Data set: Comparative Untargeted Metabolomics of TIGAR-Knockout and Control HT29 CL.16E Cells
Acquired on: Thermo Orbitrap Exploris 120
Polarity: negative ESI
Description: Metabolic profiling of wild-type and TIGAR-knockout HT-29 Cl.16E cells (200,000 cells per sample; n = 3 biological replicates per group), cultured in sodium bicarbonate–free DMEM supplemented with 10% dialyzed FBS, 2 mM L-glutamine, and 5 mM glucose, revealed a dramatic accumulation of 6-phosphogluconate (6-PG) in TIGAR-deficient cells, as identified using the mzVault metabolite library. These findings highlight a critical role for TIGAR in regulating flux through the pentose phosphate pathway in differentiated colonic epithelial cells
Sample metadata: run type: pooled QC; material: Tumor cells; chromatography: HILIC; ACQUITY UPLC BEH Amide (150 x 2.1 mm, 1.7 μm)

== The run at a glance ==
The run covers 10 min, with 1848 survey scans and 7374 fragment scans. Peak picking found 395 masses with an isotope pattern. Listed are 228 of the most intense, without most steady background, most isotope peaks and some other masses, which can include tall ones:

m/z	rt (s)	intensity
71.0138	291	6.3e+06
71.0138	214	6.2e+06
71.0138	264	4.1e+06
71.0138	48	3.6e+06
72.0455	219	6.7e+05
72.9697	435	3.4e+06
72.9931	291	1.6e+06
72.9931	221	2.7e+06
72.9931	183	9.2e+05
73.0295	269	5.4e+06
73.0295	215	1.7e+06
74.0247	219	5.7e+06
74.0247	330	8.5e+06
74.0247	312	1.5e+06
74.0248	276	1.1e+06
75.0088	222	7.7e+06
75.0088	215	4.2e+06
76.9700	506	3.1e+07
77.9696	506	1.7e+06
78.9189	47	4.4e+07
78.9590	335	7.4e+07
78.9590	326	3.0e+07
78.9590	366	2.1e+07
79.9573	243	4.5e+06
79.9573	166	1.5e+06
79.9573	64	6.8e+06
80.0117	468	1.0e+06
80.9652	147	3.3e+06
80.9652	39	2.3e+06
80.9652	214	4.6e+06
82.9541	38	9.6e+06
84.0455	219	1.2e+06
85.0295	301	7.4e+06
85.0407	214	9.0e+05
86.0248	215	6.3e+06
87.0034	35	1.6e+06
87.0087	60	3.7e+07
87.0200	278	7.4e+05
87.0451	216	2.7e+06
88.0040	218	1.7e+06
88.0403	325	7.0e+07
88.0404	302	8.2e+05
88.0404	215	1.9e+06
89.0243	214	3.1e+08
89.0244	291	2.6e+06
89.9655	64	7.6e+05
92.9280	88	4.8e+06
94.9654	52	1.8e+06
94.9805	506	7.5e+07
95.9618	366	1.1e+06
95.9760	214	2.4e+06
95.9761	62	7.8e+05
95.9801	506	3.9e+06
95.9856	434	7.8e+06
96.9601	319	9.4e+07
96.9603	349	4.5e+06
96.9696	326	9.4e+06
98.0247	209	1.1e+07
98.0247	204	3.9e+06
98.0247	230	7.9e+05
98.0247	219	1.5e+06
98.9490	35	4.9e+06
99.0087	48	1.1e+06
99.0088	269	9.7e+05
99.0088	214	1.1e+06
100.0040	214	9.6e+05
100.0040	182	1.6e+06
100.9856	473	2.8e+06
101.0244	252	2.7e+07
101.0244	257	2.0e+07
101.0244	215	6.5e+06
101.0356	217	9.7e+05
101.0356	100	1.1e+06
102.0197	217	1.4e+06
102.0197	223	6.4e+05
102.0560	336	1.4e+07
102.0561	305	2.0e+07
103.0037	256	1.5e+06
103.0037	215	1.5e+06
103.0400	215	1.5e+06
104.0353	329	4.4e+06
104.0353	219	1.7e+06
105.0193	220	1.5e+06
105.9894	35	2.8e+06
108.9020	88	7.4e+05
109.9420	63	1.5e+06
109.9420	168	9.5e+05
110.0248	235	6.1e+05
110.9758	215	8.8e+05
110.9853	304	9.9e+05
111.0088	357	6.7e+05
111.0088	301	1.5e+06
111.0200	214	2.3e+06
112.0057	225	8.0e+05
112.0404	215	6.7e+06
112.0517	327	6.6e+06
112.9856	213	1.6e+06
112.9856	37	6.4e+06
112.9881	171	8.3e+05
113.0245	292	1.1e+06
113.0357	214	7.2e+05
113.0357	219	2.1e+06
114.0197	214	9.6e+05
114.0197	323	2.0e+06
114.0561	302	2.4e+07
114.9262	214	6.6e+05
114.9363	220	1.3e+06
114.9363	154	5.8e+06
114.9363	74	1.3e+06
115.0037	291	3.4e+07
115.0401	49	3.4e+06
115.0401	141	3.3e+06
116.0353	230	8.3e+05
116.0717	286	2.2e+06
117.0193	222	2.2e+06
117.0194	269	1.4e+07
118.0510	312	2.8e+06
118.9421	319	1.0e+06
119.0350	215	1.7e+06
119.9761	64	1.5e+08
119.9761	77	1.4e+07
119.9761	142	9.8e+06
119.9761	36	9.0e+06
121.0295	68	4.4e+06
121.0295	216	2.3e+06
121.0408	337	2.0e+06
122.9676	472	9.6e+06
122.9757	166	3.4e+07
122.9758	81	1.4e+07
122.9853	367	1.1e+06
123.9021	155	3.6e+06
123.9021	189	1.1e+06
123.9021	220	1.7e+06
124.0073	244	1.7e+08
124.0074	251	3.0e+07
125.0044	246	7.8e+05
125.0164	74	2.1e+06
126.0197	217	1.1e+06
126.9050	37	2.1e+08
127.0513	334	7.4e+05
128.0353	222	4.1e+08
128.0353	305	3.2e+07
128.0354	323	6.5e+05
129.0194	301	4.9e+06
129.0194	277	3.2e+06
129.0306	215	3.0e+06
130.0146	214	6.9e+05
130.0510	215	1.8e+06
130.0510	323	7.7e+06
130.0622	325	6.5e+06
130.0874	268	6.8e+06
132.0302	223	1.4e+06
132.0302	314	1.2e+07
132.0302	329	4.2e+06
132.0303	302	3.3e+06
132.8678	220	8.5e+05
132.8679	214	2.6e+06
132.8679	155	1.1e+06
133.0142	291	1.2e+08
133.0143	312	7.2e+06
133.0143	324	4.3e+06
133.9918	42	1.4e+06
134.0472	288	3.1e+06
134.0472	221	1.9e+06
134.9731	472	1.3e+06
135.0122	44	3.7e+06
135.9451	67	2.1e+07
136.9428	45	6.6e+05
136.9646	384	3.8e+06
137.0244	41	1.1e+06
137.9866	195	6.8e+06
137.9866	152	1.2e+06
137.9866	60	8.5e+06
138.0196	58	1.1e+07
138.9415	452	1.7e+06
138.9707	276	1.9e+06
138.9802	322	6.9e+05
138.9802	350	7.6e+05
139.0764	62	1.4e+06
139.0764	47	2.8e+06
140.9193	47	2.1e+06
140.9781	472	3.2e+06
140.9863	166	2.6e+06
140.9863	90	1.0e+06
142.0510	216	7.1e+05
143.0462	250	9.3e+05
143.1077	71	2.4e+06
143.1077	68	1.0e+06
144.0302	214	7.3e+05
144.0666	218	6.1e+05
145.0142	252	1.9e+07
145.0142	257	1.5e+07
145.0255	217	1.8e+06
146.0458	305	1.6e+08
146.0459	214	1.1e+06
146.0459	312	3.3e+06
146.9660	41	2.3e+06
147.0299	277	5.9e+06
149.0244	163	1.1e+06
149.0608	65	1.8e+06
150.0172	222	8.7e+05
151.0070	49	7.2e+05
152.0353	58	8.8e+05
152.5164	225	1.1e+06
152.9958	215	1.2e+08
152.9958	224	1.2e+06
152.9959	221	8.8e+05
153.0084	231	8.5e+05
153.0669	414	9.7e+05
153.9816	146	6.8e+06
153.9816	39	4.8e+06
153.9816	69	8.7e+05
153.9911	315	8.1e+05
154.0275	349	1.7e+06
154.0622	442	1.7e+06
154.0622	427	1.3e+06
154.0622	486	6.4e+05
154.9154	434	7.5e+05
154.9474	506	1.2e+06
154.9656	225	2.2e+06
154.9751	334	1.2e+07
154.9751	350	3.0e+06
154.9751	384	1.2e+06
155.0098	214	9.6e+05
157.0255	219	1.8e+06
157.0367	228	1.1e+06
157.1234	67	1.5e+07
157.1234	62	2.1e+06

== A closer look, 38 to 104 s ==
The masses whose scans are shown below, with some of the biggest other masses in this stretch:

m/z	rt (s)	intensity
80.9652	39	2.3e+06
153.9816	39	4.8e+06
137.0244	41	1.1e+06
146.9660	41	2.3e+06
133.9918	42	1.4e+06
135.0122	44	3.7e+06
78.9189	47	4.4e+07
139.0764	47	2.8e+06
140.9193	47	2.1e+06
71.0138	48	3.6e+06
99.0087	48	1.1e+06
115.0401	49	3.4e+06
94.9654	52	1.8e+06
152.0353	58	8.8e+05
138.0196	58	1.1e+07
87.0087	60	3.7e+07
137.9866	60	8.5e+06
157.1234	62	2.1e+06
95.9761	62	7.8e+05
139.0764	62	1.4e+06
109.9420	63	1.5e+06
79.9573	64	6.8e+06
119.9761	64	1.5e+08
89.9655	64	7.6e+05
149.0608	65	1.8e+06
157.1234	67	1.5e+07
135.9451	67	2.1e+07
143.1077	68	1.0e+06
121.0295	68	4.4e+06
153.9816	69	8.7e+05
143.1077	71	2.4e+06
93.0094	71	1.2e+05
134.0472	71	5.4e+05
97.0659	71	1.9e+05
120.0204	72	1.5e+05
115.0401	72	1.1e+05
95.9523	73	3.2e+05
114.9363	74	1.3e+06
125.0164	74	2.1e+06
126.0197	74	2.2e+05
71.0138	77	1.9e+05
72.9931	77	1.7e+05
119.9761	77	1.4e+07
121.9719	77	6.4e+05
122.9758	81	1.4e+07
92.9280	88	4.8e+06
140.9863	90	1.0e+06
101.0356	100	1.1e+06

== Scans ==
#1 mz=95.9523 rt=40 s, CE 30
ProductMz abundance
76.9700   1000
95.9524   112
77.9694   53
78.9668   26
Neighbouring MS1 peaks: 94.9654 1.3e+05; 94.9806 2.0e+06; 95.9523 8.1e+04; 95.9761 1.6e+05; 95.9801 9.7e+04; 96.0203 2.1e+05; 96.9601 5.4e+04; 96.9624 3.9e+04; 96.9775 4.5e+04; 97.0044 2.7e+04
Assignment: Likely inorganic or metal-containing ion. The spectrum may be mixed.

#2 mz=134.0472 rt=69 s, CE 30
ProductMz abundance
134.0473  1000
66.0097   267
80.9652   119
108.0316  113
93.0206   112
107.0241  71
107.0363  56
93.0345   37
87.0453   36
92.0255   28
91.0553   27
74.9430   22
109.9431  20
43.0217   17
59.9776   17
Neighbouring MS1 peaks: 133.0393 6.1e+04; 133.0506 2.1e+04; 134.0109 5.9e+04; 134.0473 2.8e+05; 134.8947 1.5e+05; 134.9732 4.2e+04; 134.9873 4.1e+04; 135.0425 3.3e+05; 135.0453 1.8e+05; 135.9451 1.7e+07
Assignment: Assigned product ions: 107.0363 C4H3N4-, 92.0255 C4H2N3-. The ion is C5H4N5-.

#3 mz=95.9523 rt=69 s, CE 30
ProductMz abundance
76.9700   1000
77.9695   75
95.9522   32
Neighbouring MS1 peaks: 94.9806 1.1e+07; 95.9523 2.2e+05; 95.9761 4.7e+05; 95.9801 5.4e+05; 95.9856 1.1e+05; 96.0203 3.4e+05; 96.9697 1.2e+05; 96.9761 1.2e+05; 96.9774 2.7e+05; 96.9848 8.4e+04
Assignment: Likely inorganic or metal-containing ion. This scan alone may not settle the call. The spectrum may be mixed.

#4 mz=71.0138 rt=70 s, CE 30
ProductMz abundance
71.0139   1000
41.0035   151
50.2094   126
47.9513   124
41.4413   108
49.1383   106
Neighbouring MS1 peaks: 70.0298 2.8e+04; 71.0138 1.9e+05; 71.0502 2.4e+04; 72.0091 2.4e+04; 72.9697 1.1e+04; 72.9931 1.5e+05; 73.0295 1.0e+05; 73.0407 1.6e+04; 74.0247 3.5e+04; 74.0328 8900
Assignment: Neutral losses: CH2O to 41.0035. The ion is C3H3O2-. Possibly formed in the source.

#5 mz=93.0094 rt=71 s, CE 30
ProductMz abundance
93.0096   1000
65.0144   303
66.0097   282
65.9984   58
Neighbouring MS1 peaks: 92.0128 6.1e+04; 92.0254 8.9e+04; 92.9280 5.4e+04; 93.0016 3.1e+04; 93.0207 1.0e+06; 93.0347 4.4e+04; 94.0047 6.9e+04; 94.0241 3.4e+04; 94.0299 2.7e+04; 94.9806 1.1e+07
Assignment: Assigned ions: 65.9984 C3NO-, 65.0144 C3HN2-. C4HN2O-; most likely C4H2N2O as [M-H]-. No structure assigned.
Possible structures for C4H2N2O [M-H]- (probability):
  23% 2-(hydroxymethylidene)propanedinitrile, N#CC(C#N)=CO
  77% none of these

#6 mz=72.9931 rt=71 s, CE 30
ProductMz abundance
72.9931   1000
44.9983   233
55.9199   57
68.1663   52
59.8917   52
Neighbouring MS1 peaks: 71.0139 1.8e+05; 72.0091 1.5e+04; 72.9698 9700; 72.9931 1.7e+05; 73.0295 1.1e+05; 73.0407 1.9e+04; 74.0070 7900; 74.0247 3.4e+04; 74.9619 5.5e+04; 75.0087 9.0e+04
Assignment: Neutral losses: CO to 44.9983. The ion is C2HO3-.
Possible structures for C2H2O3 [M-H]- (probability):
  30% glyoxylate, O=CC(=O)O
  70% none of these

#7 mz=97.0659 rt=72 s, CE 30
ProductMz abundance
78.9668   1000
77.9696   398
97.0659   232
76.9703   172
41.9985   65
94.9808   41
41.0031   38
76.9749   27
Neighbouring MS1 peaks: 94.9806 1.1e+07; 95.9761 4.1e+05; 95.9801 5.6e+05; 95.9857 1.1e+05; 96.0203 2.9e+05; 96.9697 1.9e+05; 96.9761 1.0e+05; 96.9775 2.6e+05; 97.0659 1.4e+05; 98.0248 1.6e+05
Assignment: Tentative composition C6H9O-. The spectrum may be mixed.

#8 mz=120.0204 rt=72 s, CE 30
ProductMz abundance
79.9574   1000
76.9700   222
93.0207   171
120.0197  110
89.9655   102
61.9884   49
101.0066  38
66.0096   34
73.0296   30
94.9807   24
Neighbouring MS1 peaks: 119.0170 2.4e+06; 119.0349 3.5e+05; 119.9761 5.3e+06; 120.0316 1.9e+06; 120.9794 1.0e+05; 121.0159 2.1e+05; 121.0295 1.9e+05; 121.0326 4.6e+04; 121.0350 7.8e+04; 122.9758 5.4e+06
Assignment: Likely inorganic or metal-containing ion. The spectrum may be mixed.

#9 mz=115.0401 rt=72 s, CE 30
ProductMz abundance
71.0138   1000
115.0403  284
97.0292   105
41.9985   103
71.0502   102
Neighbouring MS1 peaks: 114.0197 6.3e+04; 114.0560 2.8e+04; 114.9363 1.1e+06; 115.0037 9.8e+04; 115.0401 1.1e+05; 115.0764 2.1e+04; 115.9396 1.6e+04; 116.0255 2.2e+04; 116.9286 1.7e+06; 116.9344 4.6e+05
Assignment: Fragments: 97.0292 C5H5O2-, 71.0502 C4H7O-, 71.0138 C3H3O2-. C5H7O3-; most likely C5H8O3 as [M-H]-. No structure assigned.
Possible structures for C5H8O3 [M-H]- (probability):
  6% 3-ethenoxypropanoic acid, C=COCCC(=O)O
  5% 3-hydroxycyclobutane-1-carboxylic acid, O=C(O)C1CC(O)C1
  4% 4-methyloxetane-2-carboxylic acid, CC1CC(C(=O)O)O1
  3% 3-hydroxy-2-methylidenebutanoic acid, C=C(C(=O)O)C(C)O
  82% none of these

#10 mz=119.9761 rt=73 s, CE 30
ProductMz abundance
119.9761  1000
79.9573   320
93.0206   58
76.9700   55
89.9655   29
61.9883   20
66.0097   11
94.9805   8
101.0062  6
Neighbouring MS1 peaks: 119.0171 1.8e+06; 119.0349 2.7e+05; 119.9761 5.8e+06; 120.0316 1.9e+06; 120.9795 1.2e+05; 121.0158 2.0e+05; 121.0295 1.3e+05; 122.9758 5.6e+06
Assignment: Peaks explained: 89.9655 CNO2S-, 76.9700 CHO2S-. C2H2NO3S-; most likely C2H3NO3S as [M-H]-. No structure assigned.
Possible structures for C2H3NO3S [M-H]- (probability):
  42% cyanomethanesulfonic acid, N#CCS(=O)(=O)O
  7% N-(oxomethylidene)methanesulfonamide, CS(=O)(=O)N=C=O
  7% methyl azanylidynemethanesulfonate, COS(=O)(=O)C#N
  4% 1H-azirine-2-sulfonic acid, O=S(=O)(O)C1=CN1
  40% none of these

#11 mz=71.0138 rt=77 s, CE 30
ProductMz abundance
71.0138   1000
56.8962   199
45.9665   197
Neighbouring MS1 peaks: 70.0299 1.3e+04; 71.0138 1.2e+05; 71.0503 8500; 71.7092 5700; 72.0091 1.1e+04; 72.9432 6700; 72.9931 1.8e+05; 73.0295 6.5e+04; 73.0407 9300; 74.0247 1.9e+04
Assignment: The ion is C3H3O2-. Possibly formed in the source.

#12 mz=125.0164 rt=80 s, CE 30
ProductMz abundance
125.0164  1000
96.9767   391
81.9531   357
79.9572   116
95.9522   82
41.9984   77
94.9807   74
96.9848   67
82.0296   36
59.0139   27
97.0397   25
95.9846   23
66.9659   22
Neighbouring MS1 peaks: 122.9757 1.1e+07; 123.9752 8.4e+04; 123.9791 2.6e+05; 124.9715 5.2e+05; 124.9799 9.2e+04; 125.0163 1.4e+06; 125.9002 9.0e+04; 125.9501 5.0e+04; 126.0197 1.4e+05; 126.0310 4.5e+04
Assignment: Likely inorganic or metal-containing ion.

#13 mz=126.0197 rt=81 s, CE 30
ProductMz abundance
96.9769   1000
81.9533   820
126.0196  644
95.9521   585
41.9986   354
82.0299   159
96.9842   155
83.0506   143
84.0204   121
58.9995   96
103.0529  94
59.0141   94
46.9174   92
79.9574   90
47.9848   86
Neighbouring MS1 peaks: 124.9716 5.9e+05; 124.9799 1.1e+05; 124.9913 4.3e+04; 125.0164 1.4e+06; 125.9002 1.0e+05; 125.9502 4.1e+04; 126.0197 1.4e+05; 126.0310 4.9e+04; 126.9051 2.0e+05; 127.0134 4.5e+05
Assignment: Low-mass fragments fit 82.0299 C4H4NO-, 59.0141 C2H3O2-. The spectrum may be mixed.

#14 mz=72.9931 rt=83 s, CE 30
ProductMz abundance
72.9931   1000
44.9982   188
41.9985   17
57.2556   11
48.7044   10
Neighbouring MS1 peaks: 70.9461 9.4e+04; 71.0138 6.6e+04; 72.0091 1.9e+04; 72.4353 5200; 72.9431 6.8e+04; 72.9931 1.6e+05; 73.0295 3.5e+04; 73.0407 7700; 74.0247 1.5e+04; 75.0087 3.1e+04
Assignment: Neutral losses: CO to 44.9982. C2HO3-; most likely C2H2O3 as [M-H]-. No structure assigned.
Possible structures for C2H2O3 [M-H]- (probability):
  38% glyoxylate, O=CC(=O)O
  5% 3-hydroxyoxiran-2-one, O=C1OC1O
  5% 2,4-dioxabicyclo[1.1.0]butan-1-ol, OC12OC1O2
  3% dioxet-3-ol, Oc1coo1
  49% none of these

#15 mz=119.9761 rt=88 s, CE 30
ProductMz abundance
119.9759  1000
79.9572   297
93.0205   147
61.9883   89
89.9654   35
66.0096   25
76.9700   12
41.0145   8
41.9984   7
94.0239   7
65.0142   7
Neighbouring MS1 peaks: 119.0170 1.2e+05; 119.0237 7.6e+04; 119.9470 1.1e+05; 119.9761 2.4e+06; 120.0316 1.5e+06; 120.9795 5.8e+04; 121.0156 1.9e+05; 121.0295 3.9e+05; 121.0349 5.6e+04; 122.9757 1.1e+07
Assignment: Peaks explained: 89.9654 CNO2S-, 76.9700 CHO2S-. The ion is C2H2NO3S-.

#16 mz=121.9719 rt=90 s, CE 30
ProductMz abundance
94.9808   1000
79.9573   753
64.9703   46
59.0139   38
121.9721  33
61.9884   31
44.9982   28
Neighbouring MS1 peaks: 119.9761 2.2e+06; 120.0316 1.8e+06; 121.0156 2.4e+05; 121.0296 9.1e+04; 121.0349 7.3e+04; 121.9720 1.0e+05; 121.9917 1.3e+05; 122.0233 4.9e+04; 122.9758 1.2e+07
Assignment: Likely inorganic or metal-containing ion. The spectrum may be mixed.

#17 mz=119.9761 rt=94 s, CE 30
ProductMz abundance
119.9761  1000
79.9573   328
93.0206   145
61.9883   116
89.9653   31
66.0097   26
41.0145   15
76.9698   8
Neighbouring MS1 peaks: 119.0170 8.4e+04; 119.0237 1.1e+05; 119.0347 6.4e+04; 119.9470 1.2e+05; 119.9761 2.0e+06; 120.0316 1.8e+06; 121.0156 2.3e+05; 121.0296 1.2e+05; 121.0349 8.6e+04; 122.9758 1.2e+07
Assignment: The ion is C2H2NO3S-.

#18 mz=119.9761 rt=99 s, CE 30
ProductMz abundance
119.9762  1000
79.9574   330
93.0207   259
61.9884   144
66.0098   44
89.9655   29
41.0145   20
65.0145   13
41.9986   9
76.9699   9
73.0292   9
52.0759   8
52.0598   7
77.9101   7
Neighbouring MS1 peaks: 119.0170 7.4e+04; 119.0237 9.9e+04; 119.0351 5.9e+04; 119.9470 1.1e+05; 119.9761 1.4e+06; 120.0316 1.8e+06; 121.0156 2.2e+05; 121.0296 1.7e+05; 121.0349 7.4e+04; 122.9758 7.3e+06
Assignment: The ion is C2H2NO3S-.

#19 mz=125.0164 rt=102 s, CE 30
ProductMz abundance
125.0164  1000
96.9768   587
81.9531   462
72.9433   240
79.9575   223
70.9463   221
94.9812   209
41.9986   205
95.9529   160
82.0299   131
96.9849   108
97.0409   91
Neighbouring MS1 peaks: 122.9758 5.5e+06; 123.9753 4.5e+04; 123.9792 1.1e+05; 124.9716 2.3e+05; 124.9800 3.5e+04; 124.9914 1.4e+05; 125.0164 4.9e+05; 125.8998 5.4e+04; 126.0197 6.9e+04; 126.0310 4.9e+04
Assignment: Likely inorganic or metal-containing ion.

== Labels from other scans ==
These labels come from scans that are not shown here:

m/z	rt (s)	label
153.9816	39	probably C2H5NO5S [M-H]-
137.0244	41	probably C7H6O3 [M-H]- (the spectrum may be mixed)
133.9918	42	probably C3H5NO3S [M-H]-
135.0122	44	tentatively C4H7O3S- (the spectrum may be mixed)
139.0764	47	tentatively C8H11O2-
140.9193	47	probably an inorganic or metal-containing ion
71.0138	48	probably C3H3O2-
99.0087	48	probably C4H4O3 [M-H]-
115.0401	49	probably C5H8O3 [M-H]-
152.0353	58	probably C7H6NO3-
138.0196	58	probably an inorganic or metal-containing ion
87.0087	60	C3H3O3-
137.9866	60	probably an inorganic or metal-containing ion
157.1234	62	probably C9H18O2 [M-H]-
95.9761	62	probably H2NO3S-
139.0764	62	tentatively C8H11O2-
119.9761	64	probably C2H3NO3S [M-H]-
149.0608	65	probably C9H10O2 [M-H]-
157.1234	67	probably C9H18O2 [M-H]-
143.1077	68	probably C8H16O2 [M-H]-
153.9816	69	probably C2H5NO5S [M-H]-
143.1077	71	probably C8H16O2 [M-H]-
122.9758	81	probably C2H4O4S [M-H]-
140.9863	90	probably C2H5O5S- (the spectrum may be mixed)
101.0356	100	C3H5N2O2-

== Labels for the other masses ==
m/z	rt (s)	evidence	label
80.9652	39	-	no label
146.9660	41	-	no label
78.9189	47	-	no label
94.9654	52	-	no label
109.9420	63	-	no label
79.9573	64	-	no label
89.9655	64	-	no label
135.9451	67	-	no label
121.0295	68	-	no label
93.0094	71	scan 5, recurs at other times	probably C4H2N2O [M-H]- (perhaps background, or a peak's tail)
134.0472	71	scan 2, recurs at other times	C5H4N5- (perhaps background, or a peak's tail)
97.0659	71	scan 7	tentatively C6H9O- (the spectrum may be mixed)
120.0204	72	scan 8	probably an inorganic or metal-containing ion
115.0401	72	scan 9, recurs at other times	probably C5H8O3 [M-H]- (perhaps background, or a peak's tail)
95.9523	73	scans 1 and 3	probably an inorganic or metal-containing ion
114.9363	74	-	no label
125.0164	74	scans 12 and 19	probably an inorganic or metal-containing ion
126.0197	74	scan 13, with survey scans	probably an isotope peak of 125.0164
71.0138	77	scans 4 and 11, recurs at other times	probably C3H3O2- (perhaps background, or a peak's tail)
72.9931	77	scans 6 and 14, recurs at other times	probably C2H2O3 [M-H]- (perhaps background, or a peak's tail)
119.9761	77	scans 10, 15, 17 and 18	probably C2H3NO3S [M-H]-
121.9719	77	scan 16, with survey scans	probably an isotope peak of 119.9761
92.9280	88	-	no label